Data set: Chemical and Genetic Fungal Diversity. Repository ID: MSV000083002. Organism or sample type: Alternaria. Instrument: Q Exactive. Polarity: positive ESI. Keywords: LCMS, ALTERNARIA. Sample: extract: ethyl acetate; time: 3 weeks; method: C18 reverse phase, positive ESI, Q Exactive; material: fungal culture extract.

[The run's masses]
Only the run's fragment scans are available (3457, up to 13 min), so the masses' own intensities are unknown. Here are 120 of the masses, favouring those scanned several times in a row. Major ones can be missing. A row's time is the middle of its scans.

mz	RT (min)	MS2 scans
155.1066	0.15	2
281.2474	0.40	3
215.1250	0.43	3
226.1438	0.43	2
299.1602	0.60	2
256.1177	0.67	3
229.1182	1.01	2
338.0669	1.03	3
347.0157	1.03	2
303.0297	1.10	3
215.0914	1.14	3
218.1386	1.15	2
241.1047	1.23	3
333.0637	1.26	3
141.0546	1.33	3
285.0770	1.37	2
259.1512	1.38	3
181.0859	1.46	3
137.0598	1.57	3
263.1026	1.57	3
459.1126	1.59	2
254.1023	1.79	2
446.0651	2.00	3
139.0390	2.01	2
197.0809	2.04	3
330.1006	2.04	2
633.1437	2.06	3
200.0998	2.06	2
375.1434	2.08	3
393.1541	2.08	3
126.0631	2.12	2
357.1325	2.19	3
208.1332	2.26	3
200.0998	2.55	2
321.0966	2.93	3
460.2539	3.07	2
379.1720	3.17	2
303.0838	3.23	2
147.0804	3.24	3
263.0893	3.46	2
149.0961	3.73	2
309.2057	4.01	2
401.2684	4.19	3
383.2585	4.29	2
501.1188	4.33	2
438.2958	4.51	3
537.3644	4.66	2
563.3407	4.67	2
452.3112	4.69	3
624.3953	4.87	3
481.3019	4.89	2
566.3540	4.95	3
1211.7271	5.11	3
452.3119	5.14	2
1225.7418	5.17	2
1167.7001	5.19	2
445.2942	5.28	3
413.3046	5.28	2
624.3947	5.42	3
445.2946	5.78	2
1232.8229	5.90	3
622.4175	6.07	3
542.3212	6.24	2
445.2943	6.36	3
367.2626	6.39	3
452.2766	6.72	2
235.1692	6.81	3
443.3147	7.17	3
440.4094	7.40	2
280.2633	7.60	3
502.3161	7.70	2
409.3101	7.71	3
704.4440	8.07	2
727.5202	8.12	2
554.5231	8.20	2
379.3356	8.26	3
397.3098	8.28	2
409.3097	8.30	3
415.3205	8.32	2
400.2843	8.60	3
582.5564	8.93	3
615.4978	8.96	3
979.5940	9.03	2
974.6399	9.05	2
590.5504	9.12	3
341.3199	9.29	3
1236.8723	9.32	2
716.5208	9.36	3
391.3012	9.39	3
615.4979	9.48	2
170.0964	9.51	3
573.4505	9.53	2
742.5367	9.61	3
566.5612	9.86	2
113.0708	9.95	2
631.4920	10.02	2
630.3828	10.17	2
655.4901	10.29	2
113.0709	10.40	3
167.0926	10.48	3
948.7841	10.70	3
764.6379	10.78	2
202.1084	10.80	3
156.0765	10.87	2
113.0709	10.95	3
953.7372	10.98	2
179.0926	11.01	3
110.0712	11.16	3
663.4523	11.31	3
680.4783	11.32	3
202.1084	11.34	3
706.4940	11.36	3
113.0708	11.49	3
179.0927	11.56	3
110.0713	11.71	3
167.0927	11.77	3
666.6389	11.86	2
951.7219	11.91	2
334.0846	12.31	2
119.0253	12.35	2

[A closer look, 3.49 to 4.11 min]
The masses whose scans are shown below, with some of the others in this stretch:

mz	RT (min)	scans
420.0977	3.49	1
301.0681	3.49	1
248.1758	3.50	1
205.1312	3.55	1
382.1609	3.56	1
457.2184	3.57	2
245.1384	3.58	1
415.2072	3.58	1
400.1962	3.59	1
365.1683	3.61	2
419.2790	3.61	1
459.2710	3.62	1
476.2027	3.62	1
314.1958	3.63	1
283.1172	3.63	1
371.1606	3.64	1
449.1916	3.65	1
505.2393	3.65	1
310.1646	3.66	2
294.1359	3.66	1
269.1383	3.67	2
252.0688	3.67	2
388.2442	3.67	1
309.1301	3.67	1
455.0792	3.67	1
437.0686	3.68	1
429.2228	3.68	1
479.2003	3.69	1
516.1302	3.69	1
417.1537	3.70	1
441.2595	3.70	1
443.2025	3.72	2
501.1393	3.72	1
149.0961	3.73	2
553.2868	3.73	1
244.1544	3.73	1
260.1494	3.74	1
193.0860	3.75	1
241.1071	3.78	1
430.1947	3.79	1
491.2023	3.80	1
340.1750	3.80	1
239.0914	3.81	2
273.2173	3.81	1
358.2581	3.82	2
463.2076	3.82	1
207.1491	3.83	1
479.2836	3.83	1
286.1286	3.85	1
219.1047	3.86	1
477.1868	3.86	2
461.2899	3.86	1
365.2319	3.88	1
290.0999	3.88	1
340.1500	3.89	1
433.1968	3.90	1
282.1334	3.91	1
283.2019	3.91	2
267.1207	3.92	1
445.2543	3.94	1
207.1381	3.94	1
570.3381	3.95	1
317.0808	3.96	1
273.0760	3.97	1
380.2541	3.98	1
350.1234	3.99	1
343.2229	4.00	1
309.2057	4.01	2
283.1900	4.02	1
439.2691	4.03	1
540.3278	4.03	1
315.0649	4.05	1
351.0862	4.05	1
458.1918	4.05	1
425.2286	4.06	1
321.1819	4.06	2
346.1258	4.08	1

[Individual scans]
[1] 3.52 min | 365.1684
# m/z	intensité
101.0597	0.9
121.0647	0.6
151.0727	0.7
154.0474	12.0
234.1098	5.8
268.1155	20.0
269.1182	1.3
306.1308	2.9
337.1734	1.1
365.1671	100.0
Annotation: Ion C16H26N2NaO6+, likely [M+Na]+ of C16H26N2O6; structure open. Confidence 0.94. Likely class: Carboxylic acids and derivatives.
Annotated peaks:
  365.1671 = precursor
  337.1734 = C15H26N2NaO5+
  306.1308 = C14H21NNaO5+
  268.1155 = C11H19NNaO5+
  234.1098 = C11H17NNaO3+
  154.0474 = C5H9NNaO3+
  101.0597 = C5H9O2+

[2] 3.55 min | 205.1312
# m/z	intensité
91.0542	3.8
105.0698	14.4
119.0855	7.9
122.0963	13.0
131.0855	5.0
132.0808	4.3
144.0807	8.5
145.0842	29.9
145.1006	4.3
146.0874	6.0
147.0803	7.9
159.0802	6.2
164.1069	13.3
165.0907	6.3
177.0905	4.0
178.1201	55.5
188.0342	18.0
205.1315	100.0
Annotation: Best ion formula, uncertain: C10H18N2NaO+. This scan alone may not settle the call. Confidence 0.83.
Annotated peaks:
  205.1315 = precursor
  178.1201 = C9H17NNaO+
  164.1069 = C10H14NO+
  132.0808 = C9H10N+
  131.0855 = C10H11+
  122.0963 = C8H12N+
  119.0855 = C9H11+
  105.0698 = C8H9+
  91.0542 = C7H7+

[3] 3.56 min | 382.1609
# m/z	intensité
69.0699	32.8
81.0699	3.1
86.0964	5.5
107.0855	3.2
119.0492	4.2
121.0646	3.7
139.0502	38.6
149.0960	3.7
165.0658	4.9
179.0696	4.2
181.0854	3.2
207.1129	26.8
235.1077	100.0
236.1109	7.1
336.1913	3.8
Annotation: Best ion formula, uncertain: C17H24N3O7+. Confidence 0.69.
Annotated peaks:
  235.1077 = C12H15N2O3+
  207.1129 = C11H15N2O2+
  179.0696 = C10H11O3+
  165.0658 = C8H9N2O2+
  139.0502 = C6H7N2O2+
  119.0492 = C8H7O+
  86.0964 = C5H12N+
  69.0699 = C5H9+

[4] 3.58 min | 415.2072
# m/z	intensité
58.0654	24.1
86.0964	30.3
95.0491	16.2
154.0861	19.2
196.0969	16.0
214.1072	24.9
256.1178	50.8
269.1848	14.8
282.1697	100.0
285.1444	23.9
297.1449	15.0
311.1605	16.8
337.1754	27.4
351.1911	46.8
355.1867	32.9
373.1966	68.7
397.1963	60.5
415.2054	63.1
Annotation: Formula only (level 4): C19H30N2O8, [M+H]+.
Annotated peaks:
  415.2054 = precursor
  397.1963 = C19H29N2O7+
  373.1966 = C17H29N2O7+
  355.1867 = C17H27N2O6+
  351.1911 = C18H27N2O5+
  337.1754 = C17H25N2O5+
  311.1605 = C15H23N2O5+
  297.1449 = C14H21N2O5+
  285.1444 = C13H21N2O5+
  282.1697 = C15H24NO4+
  269.1848 = C14H25N2O3+
  256.1178 = C12H18NO5+
  214.1072 = C10H16NO4+
  196.0969 = C10H14NO3+
  154.0861 = C8H12NO2+
  95.0491 = C6H7O+
  86.0964 = C5H12N+
  58.0654 = C3H8N+

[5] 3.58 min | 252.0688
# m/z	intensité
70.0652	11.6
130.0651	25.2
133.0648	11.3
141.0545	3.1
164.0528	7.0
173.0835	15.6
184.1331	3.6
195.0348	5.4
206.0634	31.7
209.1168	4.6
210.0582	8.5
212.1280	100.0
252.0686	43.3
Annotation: Ion C12H14NO3S+, likely [M+H]+ of C12H13NO3S; structure open.

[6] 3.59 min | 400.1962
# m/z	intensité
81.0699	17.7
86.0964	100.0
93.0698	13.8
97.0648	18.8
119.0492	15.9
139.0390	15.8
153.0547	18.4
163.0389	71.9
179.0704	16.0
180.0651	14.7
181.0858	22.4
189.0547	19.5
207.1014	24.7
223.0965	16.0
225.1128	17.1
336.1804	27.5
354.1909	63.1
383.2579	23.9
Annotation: Best ion formula, uncertain: C19H30NO8+. Confidence 0.89.
Annotated peaks:
  354.1909 = C18H28NO6+
  336.1804 = C18H26NO5+
  225.1128 = C12H17O4+
  223.0965 = C12H15O4+
  207.1014 = C12H15O3+
  189.0547 = C11H9O3+
  181.0858 = C10H13O3+
  180.0651 = C9H10NO3+
  179.0704 = C10H11O3+
  163.0389 = C9H7O3+
  153.0547 = C8H9O3+
  139.0390 = C7H7O3+
  119.0492 = C8H7O+
  97.0648 = C6H9O+
  93.0698 = C7H9+
  86.0964 = C5H12N+
  81.0699 = C6H9+

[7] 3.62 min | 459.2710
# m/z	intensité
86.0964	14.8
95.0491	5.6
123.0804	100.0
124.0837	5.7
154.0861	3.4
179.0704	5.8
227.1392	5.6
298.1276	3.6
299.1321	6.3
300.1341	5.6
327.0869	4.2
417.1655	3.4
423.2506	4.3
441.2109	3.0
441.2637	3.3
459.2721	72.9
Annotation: By mass alone: 123.0804 C8H11O+, 95.0491 C6H7O+, 86.0964 C5H12N+.

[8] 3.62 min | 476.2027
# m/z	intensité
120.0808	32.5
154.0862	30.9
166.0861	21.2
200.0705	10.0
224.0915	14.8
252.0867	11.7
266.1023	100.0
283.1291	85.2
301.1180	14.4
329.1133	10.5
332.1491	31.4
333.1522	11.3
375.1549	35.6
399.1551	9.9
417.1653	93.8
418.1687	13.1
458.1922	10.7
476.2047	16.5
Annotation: Best ion formula, uncertain: C23H30N3O8+. Confidence 0.77.
Annotated peaks:
  476.2047 = precursor
  458.1922 = C23H28N3O7+
  417.1653 = C21H25N2O7+
  399.1551 = C21H23N2O6+
  375.1549 = C19H23N2O6+
  332.1491 = C18H22NO5+
  329.1133 = C17H17N2O5+
  301.1180 = C16H17N2O4+
  283.1291 = C13H19N2O5+
  266.1023 = C13H16NO5+
  252.0867 = C12H14NO5+
  224.0915 = C11H14NO4+
  200.0705 = C12H10NO2+
  166.0861 = C9H12NO2+
  154.0862 = C8H12NO2+
  120.0808 = C8H10N+

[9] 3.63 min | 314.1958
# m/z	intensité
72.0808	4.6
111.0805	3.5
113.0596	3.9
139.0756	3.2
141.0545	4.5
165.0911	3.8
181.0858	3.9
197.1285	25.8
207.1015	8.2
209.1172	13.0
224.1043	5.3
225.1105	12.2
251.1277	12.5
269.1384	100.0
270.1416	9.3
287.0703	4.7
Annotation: Ion C16H28NO5+, likely [M+NH4]+ of C16H24O5; structure open. Confidence 0.81.
Annotated peaks:
  269.1384 = C14H21O5+
  251.1277 = C14H19O4+
  209.1172 = C12H17O3+
  141.0545 = C7H9O3+

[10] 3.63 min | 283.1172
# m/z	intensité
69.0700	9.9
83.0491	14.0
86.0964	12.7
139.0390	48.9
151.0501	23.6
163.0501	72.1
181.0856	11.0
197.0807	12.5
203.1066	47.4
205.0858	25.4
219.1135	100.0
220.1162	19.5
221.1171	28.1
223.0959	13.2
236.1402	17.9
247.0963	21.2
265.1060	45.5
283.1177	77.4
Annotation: Mass differences fit H2O to 265.1060, 2 H2O to 247.0963, C2H4O2 to 223.0959. By mass alone: 139.0390 C7H7O3+, 86.0964 C5H12N+, 83.0491 C5H7O+, 69.0700 C5H9+.

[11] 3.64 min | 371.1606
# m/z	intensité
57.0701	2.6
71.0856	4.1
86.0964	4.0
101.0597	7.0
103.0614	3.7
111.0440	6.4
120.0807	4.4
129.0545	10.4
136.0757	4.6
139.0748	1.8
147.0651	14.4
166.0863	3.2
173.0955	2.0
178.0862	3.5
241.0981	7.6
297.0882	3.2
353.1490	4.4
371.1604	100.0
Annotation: Reads as magnesium adduct ion (MgC16H29NO5S+). Confidence 0.51.

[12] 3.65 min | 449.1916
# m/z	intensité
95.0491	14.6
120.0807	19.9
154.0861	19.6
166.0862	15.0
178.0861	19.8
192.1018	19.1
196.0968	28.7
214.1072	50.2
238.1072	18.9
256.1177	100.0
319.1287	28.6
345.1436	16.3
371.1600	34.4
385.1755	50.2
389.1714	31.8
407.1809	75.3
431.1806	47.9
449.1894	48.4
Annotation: The ion is C22H29N2O8+. Confidence 0.96.
Annotated peaks:
  449.1894 = precursor
  431.1806 = C22H27N2O7+
  407.1809 = C20H27N2O7+
  389.1714 = C20H25N2O6+
  385.1755 = C21H25N2O5+
  371.1600 = C20H23N2O5+
  345.1436 = C18H21N2O5+
  319.1287 = C16H19N2O5+
  256.1177 = C12H18NO5+
  238.1072 = C12H16NO4+
  214.1072 = C10H16NO4+
  196.0968 = C10H14NO3+
  192.1018 = C11H14NO2+
  178.0861 = C10H12NO2+
  166.0862 = C9H12NO2+
  154.0861 = C8H12NO2+
  120.0807 = C8H10N+
  95.0491 = C6H7O+

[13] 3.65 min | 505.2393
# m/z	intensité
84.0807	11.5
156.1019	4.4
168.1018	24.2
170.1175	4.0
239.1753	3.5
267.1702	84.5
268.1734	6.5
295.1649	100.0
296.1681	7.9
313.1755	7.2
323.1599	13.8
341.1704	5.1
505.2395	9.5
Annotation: Tentative formulas, best first: C22H37N2O11+ 0.71; C23H41N2O6S2+ 0.10. If right, neutral C22H36N2O11, [M+H]+. Under C22H37N2O11+: fragment formulas: 341.1704 C16H25N2O6+, 323.1599 C16H23N2O5+, 313.1755 C15H25N2O5+, 295.1649 C15H23N2O4+, 267.1702 C14H23N2O3+, 168.1018 C9H14NO2+, 156.1019 C8H14NO2+, 84.0807 C5H10N+.

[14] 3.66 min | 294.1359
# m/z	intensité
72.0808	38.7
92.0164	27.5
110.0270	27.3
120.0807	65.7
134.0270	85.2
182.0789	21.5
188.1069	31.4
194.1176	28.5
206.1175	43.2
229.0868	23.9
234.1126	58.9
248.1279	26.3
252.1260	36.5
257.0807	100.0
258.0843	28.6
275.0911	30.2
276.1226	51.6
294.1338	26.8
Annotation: Mass differences fit C2H2O to 252.1260. By mass alone: 120.0807 C8H10N+, 72.0808 C4H10N+.

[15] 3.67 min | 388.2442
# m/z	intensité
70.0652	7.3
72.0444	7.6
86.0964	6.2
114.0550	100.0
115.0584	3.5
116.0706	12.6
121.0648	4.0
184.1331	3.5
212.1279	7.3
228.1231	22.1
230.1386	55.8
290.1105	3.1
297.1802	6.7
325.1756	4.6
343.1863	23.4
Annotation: Ion C18H34N3O6+, likely [M+NH4]+ of C18H30N2O6; structure open. This scan alone may not settle the call. Confidence 0.71.
Annotated peaks:
  343.1863 = C16H27N2O6+
  325.1756 = C16H25N2O5+
  297.1802 = C15H25N2O4+
  230.1386 = C11H20NO4+
  228.1231 = C11H18NO4+
  212.1279 = C11H18NO3+
  121.0648 = C8H9O+
  116.0706 = C5H10NO2+
  114.0550 = C5H8NO2+
  86.0964 = C5H12N+
  72.0444 = C3H6NO+
  70.0652 = C4H8N+

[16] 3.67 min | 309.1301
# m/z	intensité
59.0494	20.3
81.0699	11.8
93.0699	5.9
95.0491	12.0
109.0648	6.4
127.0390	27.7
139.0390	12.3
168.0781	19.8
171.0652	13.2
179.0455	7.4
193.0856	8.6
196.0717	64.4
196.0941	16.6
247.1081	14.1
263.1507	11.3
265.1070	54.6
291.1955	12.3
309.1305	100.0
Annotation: Best ion formula, uncertain: C14H22NaO6+. The call may need more than this one scan.

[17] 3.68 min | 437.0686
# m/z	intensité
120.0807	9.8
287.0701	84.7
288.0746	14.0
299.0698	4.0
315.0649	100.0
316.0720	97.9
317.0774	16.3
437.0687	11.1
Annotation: By mass alone: 120.0807 C8H10N+. Tentative formulas, best first: C15H21N2O9S2+ 0.11.

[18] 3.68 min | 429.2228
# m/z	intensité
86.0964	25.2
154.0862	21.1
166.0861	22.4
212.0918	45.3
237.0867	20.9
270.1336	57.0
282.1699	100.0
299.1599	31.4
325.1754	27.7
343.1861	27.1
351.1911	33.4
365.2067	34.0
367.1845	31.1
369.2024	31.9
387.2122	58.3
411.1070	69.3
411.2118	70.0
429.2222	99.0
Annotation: Best ion formula, uncertain: C20H33N2O8+. Confidence 0.78.
Annotated peaks:
  429.2222 = precursor
  411.2118 = C20H31N2O7+
  387.2122 = C18H31N2O7+
  369.2024 = C18H29N2O6+
  365.2067 = C19H29N2O5+
  351.1911 = C18H27N2O5+
  343.1861 = C16H27N2O6+
  325.1754 = C16H25N2O5+
  299.1599 = C14H23N2O5+
  282.1699 = C15H24NO4+
  270.1336 = C13H20NO5+
  237.0867 = C11H13N2O4+
  212.0918 = C10H14NO4+
  166.0861 = C9H12NO2+
  154.0862 = C8H12NO2+
  86.0964 = C5H12N+

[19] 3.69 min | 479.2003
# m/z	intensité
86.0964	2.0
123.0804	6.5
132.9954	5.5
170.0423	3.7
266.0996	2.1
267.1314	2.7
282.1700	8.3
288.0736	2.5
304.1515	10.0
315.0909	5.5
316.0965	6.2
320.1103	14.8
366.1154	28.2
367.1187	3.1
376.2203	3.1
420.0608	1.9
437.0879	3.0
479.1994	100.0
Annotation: Ion C21H32N2NaO9+, likely [M+Na]+ of C21H32N2O9; structure open. Confidence 0.84. Likely class: Carboxylic acids and derivatives. This ion alone may not settle the call.
Annotated peaks:
  479.1994 = precursor
  366.1154 = C15H21NNaO8+
  320.1103 = C14H19NNaO6+
  304.1515 = C15H23NNaO4+
  282.1700 = C15H24NO4+
  267.1314 = C11H20N2NaO4+
  266.0996 = C11H17NNaO5+
  170.0423 = C5H9NNaO4+
  123.0804 = C8H11O+
  86.0964 = C5H12N+

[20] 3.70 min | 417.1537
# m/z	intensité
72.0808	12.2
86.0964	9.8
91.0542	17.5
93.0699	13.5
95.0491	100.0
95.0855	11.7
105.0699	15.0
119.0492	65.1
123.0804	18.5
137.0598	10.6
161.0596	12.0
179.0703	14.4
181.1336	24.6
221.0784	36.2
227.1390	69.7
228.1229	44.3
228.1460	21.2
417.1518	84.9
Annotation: The ion is C22H25O8+. This scan alone may not settle the call. Confidence 0.96.
Chance of each structure for C22H26O9 [M+H-H2O]+:
  0.30 Ciwujiatone, COc1cc(C(=O)C2COC(c3cc(OC)c(O)c(OC)c3)C2CO)cc(OC)c1O
  0.70 something else
Annotated peaks:
  417.1518 = precursor
  179.0703 = C10H11O3+
  161.0596 = C10H9O2+
  137.0598 = C8H9O2+
  123.0804 = C8H11O+
  119.0492 = C8H7O+
  105.0699 = C8H9+
  95.0855 = C7H11+
  95.0491 = C6H7O+
  93.0699 = C7H9+
  91.0542 = C7H7+

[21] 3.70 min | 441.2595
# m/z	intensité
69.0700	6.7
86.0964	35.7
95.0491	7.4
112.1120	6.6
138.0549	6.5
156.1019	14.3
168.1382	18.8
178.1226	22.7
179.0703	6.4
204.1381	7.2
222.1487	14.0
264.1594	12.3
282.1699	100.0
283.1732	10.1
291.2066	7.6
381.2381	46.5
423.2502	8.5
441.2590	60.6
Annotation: Mass differences fit C2H4O2 to 381.2381. Tentative formulas, best first: C22H37N2O7+ 0.88. If right, neutral C22H36N2O7, [M+H]+. Under C22H37N2O7+: fragments: 423.2502 C22H35N2O6+, 381.2381 C20H33N2O5+, 291.2066 C17H27N2O2+, 282.1699 C15H24NO4+, 264.1594 C15H22NO3+, 222.1487 C13H20NO2+, 204.1381 C13H18NO+, 179.0703 C10H11O3+, 178.1226 C11H16NO+, 168.1382 C10H18NO+, 156.1019 C8H14NO2+, 138.0549 C7H8NO2+, 112.1120 C7H14N+, 95.0491 C6H7O+, 86.0964 C5H12N+, 69.0700 C5H9+.

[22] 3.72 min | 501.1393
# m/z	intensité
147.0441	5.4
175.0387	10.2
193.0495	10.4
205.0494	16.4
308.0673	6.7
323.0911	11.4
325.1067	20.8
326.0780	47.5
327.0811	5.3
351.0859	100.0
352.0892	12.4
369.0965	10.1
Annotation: Ion C25H25O11+, likely [M+H]+ of C25H24O11; structure open. Confidence 0.75.
Annotated peaks:
  369.0965 = C20H17O7+
  351.0859 = C20H15O6+
  326.0780 = C18H14O6+•
  325.1067 = C19H17O5+
  323.0911 = C19H15O5+
  205.0494 = C11H9O4+
  193.0495 = C10H9O4+
  175.0387 = C10H7O3+
  147.0441 = C9H7O2+

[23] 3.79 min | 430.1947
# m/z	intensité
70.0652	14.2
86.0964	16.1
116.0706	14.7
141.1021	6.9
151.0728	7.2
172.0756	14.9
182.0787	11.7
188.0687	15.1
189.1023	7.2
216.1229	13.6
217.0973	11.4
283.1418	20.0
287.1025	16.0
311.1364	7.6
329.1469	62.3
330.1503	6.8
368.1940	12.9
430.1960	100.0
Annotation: Ion C20H29N3NaO6+, likely [M+Na]+ of C20H29N3O6; structure open. This ion alone may not settle the call. Confidence 0.88.
Annotated peaks:
  430.1960 = precursor
  368.1940 = C19H27N3NaO3+
  329.1469 = C16H22N2NaO4+
  311.1364 = C16H20N2NaO3+
  287.1025 = C15H15N2O4+
  283.1418 = C15H20N2NaO2+
  217.0973 = C12H13N2O2+
  216.1229 = C10H18NO4+
  189.1023 = C11H13N2O+
  188.0687 = C9H11NNaO2+
  182.0787 = C7H13NNaO3+
  172.0756 = C11H10NO+
  151.0728 = C7H12NaO2+
  141.1021 = C7H13N2O+
  116.0706 = C5H10NO2+
  86.0964 = C5H12N+
  70.0652 = C4H8N+

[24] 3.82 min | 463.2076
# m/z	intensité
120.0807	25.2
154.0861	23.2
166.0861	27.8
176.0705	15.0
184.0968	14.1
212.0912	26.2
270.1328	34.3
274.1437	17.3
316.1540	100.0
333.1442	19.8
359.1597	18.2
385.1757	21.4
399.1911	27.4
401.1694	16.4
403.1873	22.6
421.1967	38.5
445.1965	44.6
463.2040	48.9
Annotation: Best ion formula, uncertain: C23H31N2O8+. Confidence 0.76.
Annotated peaks:
  463.2040 = precursor
  445.1965 = C23H29N2O7+
  421.1967 = C21H29N2O7+
  403.1873 = C21H27N2O6+
  401.1694 = C21H25N2O6+
  399.1911 = C22H27N2O5+
  385.1757 = C21H25N2O5+
  359.1597 = C19H23N2O5+
  333.1442 = C17H21N2O5+
  316.1540 = C18H22NO4+
  274.1437 = C16H20NO3+
  270.1328 = C13H20NO5+
  212.0912 = C10H14NO4+
  184.0968 = C9H14NO3+
  176.0705 = C10H10NO2+
  166.0861 = C9H12NO2+
  154.0861 = C8H12NO2+
  120.0807 = C8H10N+

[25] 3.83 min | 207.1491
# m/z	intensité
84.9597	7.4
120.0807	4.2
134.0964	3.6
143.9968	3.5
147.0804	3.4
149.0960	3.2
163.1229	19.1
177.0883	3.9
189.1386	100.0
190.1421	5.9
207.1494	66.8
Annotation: Ion C12H19N2O+, likely [M+H]+ of C12H18N2O; structure open. Confidence 0.74.
Annotated peaks:
  207.1494 = precursor
  189.1386 = C12H17N2+
  163.1229 = C10H15N2+
  120.0807 = C8H10N+

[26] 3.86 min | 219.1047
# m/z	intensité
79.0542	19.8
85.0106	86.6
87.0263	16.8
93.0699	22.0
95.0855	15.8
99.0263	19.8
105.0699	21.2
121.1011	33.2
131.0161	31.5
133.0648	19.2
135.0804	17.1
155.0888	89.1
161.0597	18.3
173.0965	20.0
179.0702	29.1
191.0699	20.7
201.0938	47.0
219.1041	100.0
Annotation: The ion is C10H19O3S+. Confidence 0.96.
Annotated peaks:
  219.1041 = precursor
  201.0938 = C10H17O2S+
  155.0888 = C9H15S+
  135.0804 = C9H11O+
  133.0648 = C9H9O+
  131.0161 = C5H7O2S+
  121.1011 = C9H13+
  105.0699 = C8H9+
  99.0263 = C5H7S+
  95.0855 = C7H11+
  93.0699 = C7H9+
  87.0263 = C4H7S+
  85.0106 = C4H5S+
  79.0542 = C6H7+

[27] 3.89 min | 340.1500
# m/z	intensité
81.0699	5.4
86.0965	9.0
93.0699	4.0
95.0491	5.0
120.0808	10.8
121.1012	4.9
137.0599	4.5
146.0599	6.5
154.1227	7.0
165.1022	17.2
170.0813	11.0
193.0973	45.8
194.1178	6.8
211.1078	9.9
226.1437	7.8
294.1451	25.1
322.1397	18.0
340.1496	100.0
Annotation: The ion is C15H22N3O6+. Confidence 0.92.
Annotated peaks:
  340.1496 = precursor
  322.1397 = C15H20N3O5+
  294.1451 = C14H20N3O4+
  226.1437 = C12H20NO3+
  211.1078 = C10H15N2O3+
  194.1178 = C11H16NO2+
  193.0973 = C10H13N2O2+
  170.0813 = C8H12NO3+
  165.1022 = C9H13N2O+
  154.1227 = C9H16NO+
  146.0599 = C9H8NO+
  137.0599 = C8H9O2+
  121.1012 = C9H13+
  120.0808 = C8H10N+
  95.0491 = C6H7O+
  93.0699 = C7H9+
  86.0965 = C5H12N+
  81.0699 = C6H9+

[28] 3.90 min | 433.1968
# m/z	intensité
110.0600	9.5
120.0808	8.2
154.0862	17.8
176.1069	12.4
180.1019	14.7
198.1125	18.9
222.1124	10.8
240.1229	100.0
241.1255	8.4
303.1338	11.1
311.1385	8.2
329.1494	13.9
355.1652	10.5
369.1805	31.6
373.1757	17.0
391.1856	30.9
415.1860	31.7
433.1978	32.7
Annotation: Ion C22H29N2O7+, likely [M+H]+ of C22H28N2O7; structure open. Confidence 0.84.
Annotated peaks:
  433.1978 = precursor
  415.1860 = C22H27N2O6+
  391.1856 = C20H27N2O6+
  373.1757 = C20H25N2O5+
  369.1805 = C21H25N2O4+
  355.1652 = C20H23N2O4+
  329.1494 = C18H21N2O4+
  311.1385 = C18H19N2O3+
  303.1338 = C16H19N2O4+
  240.1229 = C12H18NO4+
  222.1124 = C12H16NO3+
  198.1125 = C10H16NO3+
  180.1019 = C10H14NO2+
  176.1069 = C11H14NO+
  154.0862 = C8H12NO2+
  120.0808 = C8H10N+
  110.0600 = C6H8NO+

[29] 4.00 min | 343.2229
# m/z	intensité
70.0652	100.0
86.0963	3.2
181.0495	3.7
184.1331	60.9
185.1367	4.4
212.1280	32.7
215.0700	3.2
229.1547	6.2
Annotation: Ion C17H31N2O5+, likely [M+H]+ of C17H30N2O5; structure open. Confidence 0.98. Likely class: Carboxylic acids and derivatives.
Annotated peaks:
  229.1547 = C11H21N2O3+
  212.1280 = C11H18NO3+
  184.1331 = C10H18NO2+
  70.0652 = C4H8N+

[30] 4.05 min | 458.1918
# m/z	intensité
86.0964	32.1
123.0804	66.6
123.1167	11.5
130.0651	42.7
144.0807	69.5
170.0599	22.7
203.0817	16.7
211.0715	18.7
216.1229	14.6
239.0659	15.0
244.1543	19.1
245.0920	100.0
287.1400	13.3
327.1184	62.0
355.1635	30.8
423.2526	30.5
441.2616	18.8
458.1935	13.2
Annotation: Best ion formula, uncertain: C23H28N3O7+. Confidence 0.83.
Annotated peaks:
  458.1935 = precursor
  355.1635 = C17H25NO7+•
  327.1184 = C14H19N2O7+
  287.1400 = C16H19N2O3+
  245.0920 = C13H13N2O3+
  244.1543 = C12H22NO4+
  239.0659 = C10H11N2O5+
  216.1229 = C10H18NO4+
  211.0715 = C9H11N2O4+
  203.0817 = C11H11N2O2+
  170.0599 = C11H8NO+
  144.0807 = C10H10N+
  130.0651 = C9H8N+
  123.1167 = C9H15+
  123.0804 = C8H11O+
  86.0964 = C5H12N+

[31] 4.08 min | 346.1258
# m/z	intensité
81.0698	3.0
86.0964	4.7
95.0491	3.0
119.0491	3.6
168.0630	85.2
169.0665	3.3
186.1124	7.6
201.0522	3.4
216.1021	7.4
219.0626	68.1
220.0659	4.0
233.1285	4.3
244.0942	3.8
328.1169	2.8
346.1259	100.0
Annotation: Ion C16H21NNaO6+, likely [M+Na]+ of C16H21NO6; structure open. Confidence 0.98.
Annotated peaks:
  346.1259 = precursor
  244.0942 = C12H15NNaO3+
  219.0626 = C10H12NaO4+
  216.1021 = C13H14NO2+
  201.0522 = C10H10NaO3+
  186.1124 = C9H16NO3+
  168.0630 = C6H11NNaO3+
  119.0491 = C8H7O+
  86.0964 = C5H12N+

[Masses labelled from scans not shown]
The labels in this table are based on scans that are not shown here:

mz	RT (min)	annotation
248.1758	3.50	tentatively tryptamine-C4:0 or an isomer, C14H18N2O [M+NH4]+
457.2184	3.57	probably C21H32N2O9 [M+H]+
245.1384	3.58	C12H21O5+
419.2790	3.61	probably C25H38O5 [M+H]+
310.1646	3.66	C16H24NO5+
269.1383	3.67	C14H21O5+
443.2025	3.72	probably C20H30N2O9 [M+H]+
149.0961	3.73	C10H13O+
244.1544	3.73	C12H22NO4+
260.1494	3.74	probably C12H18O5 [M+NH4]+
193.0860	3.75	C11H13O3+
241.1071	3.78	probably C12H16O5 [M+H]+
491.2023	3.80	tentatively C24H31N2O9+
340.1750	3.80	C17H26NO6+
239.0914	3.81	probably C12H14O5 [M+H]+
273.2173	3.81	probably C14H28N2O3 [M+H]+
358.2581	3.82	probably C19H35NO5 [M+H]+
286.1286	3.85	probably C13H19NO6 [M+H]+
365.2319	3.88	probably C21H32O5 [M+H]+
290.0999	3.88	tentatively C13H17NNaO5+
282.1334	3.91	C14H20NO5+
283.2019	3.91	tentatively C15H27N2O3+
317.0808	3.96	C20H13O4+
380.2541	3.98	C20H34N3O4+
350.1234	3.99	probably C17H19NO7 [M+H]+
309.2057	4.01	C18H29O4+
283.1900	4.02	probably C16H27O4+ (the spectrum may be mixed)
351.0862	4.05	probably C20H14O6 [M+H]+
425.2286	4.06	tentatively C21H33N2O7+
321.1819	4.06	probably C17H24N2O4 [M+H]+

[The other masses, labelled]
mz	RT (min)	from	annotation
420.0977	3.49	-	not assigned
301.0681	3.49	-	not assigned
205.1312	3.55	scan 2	tentatively C10H18N2NaO+
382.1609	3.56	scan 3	tentatively C17H24N3O7+
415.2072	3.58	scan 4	probably C19H30N2O8 [M+H]+
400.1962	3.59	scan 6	tentatively C19H30NO8+
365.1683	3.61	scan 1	probably C16H26N2O6 [M+Na]+
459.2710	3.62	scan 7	not assigned
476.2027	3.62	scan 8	tentatively C23H30N3O8+
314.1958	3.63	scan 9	probably C16H24O5 [M+NH4]+
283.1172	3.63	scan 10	not assigned
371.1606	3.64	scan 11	probably a magnesium adduct ion
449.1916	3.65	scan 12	C22H29N2O8+
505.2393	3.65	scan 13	not assigned
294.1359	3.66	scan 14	not assigned
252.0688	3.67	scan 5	probably C12H13NO3S [M+H]+
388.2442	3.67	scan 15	probably C18H30N2O6 [M+NH4]+
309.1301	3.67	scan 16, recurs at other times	tentatively C14H22NaO6+ (perhaps background, or a peak's tail)
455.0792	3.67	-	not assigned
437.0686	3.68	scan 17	not assigned
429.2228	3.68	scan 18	tentatively C20H33N2O8+
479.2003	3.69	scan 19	probably C21H32N2O9 [M+Na]+
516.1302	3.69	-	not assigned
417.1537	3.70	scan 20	probably C22H25O8+
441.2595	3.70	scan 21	not assigned
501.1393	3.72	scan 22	probably C25H24O11 [M+H]+
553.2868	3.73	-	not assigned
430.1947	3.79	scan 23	probably C20H29N3O6 [M+Na]+
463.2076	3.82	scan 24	tentatively C23H31N2O8+
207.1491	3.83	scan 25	probably C12H18N2O [M+H]+
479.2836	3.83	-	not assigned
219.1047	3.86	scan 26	C10H19O3S+
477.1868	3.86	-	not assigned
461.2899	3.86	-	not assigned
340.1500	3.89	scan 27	C15H22N3O6+
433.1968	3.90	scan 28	probably C22H28N2O7 [M+H]+
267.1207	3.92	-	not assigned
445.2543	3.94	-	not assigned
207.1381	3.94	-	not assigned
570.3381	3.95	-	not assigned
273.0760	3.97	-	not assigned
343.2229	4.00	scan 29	probably C17H30N2O5 [M+H]+
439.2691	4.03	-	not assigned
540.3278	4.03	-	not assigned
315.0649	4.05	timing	probably [M+H-2H2O]+ of the molecule that gives 351.0862 (C20H14O6)
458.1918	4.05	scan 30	tentatively C23H28N3O7+
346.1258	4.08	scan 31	probably C16H21NO6 [M+Na]+

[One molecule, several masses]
- At 4.05 min, 2 masses probably come from one molecule, C20H14O6: 351.0862 [M+H]+ and 315.0649 [M+H-2H2O]+.